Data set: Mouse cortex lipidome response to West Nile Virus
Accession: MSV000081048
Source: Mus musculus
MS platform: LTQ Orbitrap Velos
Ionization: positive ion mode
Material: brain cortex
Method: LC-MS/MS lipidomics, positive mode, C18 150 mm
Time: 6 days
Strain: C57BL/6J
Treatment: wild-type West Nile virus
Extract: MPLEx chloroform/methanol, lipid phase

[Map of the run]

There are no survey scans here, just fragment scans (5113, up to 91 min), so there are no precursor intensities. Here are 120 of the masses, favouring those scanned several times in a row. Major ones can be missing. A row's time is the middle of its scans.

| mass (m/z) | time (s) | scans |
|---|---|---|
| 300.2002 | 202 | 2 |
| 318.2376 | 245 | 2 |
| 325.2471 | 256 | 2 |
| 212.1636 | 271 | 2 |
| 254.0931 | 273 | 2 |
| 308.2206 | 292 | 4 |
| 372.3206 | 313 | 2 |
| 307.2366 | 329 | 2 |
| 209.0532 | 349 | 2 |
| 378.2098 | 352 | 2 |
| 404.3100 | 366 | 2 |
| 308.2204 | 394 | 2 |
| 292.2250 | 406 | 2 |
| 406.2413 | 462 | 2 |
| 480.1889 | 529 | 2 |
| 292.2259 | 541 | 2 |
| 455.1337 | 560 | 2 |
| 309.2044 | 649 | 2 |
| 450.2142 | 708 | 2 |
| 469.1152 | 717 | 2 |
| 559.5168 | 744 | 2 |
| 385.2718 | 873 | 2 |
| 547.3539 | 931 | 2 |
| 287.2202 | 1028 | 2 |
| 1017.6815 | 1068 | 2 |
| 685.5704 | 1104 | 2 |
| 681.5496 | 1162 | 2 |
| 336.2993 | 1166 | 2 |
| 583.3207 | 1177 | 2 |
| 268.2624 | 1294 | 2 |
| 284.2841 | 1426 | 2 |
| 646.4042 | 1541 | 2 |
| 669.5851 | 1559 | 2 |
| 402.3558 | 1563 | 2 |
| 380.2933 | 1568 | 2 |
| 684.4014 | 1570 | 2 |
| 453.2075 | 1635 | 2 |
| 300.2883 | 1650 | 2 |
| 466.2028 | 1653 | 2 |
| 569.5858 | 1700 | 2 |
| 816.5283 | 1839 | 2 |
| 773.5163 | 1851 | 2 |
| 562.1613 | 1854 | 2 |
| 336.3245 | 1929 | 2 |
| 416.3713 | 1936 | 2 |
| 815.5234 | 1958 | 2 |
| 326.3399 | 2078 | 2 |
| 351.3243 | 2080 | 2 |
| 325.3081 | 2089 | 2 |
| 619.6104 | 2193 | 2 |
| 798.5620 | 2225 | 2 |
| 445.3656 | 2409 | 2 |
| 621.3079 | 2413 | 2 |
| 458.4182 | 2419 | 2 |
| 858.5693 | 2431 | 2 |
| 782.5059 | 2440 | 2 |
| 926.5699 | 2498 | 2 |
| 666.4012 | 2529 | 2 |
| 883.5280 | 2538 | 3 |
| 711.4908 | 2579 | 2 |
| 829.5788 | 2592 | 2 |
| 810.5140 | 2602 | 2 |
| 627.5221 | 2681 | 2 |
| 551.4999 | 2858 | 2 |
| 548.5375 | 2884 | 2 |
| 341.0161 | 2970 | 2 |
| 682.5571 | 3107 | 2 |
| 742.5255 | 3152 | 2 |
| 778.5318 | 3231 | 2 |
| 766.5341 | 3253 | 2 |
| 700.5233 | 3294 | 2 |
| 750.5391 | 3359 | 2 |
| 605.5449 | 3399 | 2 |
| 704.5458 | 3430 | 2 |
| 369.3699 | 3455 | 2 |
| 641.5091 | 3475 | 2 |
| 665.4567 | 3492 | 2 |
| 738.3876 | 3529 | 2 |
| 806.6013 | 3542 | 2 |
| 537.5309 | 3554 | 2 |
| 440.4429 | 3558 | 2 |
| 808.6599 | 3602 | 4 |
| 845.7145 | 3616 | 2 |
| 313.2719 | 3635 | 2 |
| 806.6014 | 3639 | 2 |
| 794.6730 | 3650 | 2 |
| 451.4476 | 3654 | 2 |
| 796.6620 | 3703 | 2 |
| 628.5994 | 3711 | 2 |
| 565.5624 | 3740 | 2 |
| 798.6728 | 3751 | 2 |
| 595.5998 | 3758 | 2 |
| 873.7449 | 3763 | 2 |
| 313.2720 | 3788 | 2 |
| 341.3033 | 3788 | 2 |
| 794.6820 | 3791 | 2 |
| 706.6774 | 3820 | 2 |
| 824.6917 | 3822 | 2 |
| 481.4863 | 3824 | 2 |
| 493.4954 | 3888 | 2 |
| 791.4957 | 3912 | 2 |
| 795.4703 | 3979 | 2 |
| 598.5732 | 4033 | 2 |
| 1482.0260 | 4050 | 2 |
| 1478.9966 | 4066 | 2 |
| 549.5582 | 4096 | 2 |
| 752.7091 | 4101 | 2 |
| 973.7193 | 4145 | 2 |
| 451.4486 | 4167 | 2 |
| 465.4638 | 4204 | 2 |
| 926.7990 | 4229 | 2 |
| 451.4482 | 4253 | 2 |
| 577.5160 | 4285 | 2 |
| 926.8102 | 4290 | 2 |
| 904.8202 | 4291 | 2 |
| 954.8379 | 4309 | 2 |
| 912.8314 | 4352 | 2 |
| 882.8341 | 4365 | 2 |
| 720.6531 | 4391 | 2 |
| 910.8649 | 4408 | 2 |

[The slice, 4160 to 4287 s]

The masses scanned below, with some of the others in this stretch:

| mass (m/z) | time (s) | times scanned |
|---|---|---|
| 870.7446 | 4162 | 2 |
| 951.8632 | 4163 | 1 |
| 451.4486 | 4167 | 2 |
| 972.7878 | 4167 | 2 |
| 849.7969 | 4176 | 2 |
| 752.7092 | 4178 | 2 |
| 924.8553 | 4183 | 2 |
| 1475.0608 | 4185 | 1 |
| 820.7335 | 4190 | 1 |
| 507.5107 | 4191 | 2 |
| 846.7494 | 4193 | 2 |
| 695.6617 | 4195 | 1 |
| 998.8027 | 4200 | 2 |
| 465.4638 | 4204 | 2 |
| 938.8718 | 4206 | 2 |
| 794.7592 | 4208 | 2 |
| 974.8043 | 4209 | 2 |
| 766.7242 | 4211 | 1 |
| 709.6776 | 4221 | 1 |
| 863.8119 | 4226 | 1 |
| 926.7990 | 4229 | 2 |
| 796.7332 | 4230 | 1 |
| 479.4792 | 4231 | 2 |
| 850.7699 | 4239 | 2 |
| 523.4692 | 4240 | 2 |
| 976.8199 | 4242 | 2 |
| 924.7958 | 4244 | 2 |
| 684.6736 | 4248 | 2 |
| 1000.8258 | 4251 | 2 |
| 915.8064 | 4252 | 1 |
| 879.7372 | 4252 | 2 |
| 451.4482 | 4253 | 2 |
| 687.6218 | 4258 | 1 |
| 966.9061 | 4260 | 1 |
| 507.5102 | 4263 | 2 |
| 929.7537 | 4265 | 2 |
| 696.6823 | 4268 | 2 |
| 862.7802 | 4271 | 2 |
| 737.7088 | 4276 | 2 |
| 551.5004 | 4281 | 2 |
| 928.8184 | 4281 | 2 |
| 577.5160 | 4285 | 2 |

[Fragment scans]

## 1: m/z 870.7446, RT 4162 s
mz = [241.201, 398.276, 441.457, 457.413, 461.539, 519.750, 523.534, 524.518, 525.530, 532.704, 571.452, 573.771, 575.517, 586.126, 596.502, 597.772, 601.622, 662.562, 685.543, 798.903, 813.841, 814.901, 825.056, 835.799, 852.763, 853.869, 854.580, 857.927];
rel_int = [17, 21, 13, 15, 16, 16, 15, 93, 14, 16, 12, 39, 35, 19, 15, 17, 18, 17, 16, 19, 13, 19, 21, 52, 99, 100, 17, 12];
Ion formula probably C55H98NO6+. What was isolated is the M+2 isotope of that ion.

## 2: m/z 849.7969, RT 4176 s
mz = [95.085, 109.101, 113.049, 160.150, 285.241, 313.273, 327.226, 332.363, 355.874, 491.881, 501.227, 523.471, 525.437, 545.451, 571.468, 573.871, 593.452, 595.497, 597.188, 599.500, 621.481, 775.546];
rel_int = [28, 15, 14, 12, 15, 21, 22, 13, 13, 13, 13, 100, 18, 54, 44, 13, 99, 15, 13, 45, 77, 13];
Ion formula probably C53H105N2O5+. This scan alone may not settle the call.

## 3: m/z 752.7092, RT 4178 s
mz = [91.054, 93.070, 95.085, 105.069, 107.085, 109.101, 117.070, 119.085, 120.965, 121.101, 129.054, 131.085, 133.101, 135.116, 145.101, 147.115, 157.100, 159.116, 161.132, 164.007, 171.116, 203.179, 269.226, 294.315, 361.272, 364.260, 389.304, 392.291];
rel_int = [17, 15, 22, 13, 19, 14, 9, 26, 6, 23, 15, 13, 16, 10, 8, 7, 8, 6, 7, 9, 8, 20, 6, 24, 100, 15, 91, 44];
Ion formula probably C47H94NO5+. This scan alone may not settle the call. (p = 0.72).
Peak assignments: 91.054 C7H7+ | 93.070 C7H9+ | 95.085 C7H11+ | 105.069 C8H9+ | 107.085 C8H11+ | 109.101 C8H13+ | 117.070 C9H9+ | 119.085 C9H11+ | 121.101 C9H13+ | 129.054 C6H9O3+ | 131.085 C10H11+ | 133.101 C10H13+ | 135.116 C10H15+ | 145.101 C11H13+ | 157.100 C12H13+ | 159.116 C12H15+ | 161.132 C12H17+ | 171.116 C13H15+ | 203.179 C15H23+ | 269.226 C20H29+ | 294.315 C20H40N+ | 361.272 C23H37O3+ | 389.304 C25H41O3+

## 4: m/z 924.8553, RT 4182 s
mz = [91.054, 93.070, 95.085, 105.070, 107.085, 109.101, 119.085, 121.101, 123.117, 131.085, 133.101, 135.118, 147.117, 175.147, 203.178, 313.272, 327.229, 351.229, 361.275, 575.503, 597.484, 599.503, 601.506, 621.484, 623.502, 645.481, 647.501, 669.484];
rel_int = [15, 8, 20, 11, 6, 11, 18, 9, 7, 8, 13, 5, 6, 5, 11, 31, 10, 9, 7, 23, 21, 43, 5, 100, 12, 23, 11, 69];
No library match. No formula scored well. By mass alone: 147.117 C11H15+, 133.101 C10H13+, 131.085 C10H11+, 123.117 C9H15+, 121.101 C9H13+, 119.085 C9H11+, 109.101 C8H13+, 107.085 C8H11+, 105.070 C8H9+, 95.085 C7H11+, 93.070 C7H9+, 91.054 C7H7+.

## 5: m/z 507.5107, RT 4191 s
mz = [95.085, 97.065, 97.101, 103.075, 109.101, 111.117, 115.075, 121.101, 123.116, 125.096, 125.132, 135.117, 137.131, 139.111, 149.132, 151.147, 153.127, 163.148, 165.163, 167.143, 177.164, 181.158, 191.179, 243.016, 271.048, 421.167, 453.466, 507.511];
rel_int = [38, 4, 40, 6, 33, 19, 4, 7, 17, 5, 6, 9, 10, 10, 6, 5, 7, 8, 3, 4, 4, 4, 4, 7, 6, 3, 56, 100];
Ion formula probably C34H67O2+. (p = 0.52).
Peak assignments: 95.085 C7H11+ | 97.065 C6H9O+ | 97.101 C7H13+ | 103.075 C5H11O2+ | 109.101 C8H13+ | 111.117 C8H15+ | 115.075 C6H11O2+ | 121.101 C9H13+ | 123.116 C9H15+ | 125.096 C8H13O+ | 125.132 C9H17+ | 135.117 C10H15+ | 137.131 C10H17+ | 139.111 C9H15O+ | 149.132 C11H17+ | 151.147 C11H19+ | 153.127 C10H17O+ | 163.148 C12H19+ | 165.163 C12H21+ | 167.143 C11H19O+ | 177.164 C13H21+ | 181.158 C12H21O+ | 191.179 C14H23+ | 453.466 C30H61O2+ (loss of C4H6) | 507.511 C34H67O2+ (precursor)

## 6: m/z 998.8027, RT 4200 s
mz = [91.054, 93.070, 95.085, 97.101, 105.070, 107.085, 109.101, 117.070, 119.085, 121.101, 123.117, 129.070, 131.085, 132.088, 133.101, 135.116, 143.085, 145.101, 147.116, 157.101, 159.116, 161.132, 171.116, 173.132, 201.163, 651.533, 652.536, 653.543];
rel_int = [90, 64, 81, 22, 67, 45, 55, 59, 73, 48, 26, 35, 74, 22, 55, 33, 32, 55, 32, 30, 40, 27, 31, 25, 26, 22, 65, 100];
Ion formula probably C65H106NO6+. What was isolated is the M+2 isotope of that ion. (p = 0.65)

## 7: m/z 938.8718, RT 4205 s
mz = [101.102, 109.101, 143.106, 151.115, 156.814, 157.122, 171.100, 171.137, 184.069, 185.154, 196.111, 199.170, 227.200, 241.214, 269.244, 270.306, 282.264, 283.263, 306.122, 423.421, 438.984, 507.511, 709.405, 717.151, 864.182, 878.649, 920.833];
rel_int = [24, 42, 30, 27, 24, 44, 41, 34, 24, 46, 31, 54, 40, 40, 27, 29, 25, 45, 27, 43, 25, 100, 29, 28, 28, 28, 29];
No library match. No formula scored well. By mass alone: 171.137 C10H19O2+, 157.122 C9H17O2+, 109.101 C8H13+.

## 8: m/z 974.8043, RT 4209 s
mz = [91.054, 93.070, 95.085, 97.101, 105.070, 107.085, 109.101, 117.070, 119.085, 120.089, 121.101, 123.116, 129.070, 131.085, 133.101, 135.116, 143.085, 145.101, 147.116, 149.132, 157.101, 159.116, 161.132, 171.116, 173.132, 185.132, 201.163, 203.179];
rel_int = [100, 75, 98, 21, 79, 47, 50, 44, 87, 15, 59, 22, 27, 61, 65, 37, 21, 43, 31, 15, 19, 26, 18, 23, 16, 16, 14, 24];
Ion formula probably C63H106NO6+.

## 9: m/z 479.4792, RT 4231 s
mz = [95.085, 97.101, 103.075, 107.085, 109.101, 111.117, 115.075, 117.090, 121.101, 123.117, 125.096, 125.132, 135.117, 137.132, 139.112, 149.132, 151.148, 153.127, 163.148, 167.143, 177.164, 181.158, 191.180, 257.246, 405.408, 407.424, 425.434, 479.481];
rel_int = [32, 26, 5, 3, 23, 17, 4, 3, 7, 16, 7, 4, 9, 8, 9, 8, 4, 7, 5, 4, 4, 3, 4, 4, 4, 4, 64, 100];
Ion formula probably C32H63O2+. (p = 0.58).
Peak assignments: 95.085 C7H11+ | 97.101 C7H13+ | 103.075 C5H11O2+ | 107.085 C8H11+ | 109.101 C8H13+ | 111.117 C8H15+ | 115.075 C6H11O2+ | 117.090 C6H13O2+ | 121.101 C9H13+ | 123.117 C9H15+ | 125.096 C8H13O+ | 125.132 C9H17+ | 135.117 C10H15+ | 137.132 C10H17+ | 139.112 C9H15O+ | 149.132 C11H17+ | 151.148 C11H19+ | 153.127 C10H17O+ | 163.148 C12H19+ | 167.143 C11H19O+ | 177.164 C13H21+ | 181.158 C12H21O+ | 257.246 C16H33O2+ | 405.408 C28H53O+ (loss of C4H10O) | 407.424 C28H55O+ (loss of C4H8O) | 425.434 C28H57O2+ (loss of C4H6) | 479.481 C32H63O2+ (precursor)

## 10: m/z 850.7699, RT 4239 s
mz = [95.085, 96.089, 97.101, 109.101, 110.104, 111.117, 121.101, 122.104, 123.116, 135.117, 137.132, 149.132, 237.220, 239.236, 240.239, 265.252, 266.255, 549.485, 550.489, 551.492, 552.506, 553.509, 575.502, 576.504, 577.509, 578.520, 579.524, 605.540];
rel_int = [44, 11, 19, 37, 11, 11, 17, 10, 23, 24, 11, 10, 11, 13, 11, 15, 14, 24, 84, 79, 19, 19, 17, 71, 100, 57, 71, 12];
Ion formula probably C53H102NO6+. What was isolated is the M+2 isotope of that ion.

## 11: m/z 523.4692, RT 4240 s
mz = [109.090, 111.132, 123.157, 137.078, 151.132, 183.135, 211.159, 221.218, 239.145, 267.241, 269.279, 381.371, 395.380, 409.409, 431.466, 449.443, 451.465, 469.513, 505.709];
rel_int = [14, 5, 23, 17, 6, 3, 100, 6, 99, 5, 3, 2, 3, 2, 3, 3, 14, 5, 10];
The ion is C33H63O4+. This scan alone may not settle the call.

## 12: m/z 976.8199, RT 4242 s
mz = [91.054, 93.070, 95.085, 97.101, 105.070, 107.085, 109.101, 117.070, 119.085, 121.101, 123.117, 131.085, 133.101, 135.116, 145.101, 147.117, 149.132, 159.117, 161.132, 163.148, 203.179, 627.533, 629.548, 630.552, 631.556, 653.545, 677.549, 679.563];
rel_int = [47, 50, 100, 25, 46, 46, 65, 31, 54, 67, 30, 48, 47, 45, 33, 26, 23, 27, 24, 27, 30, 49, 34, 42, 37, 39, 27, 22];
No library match. No formula scored well. By mass alone: 163.148 C12H19+, 161.132 C12H17+, 159.117 C12H15+, 149.132 C11H17+, 147.117 C11H15+, 145.101 C11H13+, 135.116 C10H15+, 133.101 C10H13+, 131.085 C10H11+, 123.117 C9H15+, 121.101 C9H13+, 119.085 C9H11+, 117.070 C9H9+, 109.101 C8H13+, 107.085 C8H11+, 105.070 C8H9+, 97.101 C7H13+, 95.085 C7H11+, 93.070 C7H9+, 91.054 C7H7+. Often a marker: 91.054 (benzyl or tropylium); isomers are possible.

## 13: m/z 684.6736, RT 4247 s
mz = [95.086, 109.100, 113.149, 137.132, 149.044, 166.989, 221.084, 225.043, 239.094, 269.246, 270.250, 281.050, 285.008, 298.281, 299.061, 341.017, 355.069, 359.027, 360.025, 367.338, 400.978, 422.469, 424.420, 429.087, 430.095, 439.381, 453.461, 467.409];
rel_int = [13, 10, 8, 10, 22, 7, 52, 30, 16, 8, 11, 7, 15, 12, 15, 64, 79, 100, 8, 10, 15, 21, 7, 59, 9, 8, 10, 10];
Likely siloxane background ion. (p = 0.95)

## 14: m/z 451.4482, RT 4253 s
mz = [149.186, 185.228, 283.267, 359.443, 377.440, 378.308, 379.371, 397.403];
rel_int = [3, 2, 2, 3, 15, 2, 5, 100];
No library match. Formula candidates: C30H59O2+, score 0.24.

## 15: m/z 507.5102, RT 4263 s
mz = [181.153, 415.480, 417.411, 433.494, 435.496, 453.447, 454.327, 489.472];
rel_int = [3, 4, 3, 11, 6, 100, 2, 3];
Ion formula probably C34H67O2+. This scan alone may not settle the call. Some main peaks are unassigned, so the spectrum may be mixed.

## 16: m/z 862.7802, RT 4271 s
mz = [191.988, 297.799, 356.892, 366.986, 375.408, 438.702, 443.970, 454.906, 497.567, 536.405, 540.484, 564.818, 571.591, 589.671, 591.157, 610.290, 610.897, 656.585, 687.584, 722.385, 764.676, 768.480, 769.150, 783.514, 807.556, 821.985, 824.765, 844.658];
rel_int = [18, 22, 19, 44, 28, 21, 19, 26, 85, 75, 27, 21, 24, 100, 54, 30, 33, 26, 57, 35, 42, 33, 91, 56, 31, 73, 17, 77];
The ion is C54H104NO6+. This scan alone may not settle the call.

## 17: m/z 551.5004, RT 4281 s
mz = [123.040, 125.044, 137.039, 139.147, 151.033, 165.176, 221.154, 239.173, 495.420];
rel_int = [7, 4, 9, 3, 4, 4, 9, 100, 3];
The ion is C35H67O4+. This scan alone may not settle the call.

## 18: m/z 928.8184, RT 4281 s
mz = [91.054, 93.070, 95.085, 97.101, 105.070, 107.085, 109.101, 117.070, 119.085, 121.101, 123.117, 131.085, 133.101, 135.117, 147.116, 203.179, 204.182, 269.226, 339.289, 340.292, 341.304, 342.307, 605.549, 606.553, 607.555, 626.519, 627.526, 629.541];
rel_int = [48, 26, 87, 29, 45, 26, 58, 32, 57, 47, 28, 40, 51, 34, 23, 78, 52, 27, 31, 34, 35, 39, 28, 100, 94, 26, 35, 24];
Ion formula probably C59H108NO6+. What was isolated is the M+2 isotope of that ion. (p = 0.62)

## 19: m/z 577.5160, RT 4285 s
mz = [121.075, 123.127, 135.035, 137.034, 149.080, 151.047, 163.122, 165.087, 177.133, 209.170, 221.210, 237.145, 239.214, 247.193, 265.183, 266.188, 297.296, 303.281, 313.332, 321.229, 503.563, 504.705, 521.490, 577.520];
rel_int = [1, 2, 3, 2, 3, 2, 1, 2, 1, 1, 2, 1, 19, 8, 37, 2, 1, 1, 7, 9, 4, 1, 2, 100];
The ion is C37H69O4+. This scan alone may not settle the call.

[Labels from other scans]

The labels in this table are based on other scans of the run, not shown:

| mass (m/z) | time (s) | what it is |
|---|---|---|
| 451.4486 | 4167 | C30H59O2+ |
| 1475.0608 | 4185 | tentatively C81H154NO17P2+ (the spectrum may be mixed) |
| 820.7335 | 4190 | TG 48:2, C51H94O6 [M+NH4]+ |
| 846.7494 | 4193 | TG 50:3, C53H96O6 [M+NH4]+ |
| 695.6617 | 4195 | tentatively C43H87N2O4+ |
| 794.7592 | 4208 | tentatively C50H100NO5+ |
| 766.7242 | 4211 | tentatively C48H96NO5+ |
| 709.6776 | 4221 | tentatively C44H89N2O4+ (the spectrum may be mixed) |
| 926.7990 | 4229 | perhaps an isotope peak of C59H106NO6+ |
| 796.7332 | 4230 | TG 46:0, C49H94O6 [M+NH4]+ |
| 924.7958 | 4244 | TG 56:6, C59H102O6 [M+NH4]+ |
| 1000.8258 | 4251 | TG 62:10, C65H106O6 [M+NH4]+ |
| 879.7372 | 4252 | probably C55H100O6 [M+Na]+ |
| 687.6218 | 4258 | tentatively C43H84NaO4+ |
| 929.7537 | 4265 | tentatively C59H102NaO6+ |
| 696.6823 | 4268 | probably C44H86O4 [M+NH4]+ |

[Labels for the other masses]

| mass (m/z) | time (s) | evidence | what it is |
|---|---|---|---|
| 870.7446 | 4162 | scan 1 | perhaps an isotope peak of C55H98NO6+ |
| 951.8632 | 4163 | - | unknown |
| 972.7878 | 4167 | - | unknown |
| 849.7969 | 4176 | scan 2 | tentatively C53H105N2O5+ |
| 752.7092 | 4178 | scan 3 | tentatively C47H94NO5+ |
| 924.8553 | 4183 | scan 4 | unknown |
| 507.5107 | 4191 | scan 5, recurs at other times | tentatively C34H67O2+ (perhaps background, or a peak's tail) |
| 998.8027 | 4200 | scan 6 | perhaps an isotope peak of C65H106NO6+ |
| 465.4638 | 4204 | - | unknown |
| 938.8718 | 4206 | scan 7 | unknown |
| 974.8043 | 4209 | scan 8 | perhaps an isotope peak of C63H106NO6+ |
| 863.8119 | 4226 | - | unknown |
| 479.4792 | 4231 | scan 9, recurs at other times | tentatively C32H63O2+ (perhaps background, or a peak's tail) |
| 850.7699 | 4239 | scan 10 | perhaps an isotope peak of C53H102NO6+ |
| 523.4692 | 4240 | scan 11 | probably C33H63O4+ |
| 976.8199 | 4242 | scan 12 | unknown |
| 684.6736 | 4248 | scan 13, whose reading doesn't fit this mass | unknown |
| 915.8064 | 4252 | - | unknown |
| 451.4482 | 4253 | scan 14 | unknown |
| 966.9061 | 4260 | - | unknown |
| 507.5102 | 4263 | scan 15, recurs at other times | tentatively C34H67O2+ (the spectrum may be mixed) (perhaps background, or a peak's tail) |
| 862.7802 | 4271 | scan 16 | probably C54H104NO6+ |
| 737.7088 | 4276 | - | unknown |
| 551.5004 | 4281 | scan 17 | probably C35H67O4+ |
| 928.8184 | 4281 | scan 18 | perhaps an isotope peak of C59H108NO6+ |
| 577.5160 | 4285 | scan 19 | probably C37H69O4+ |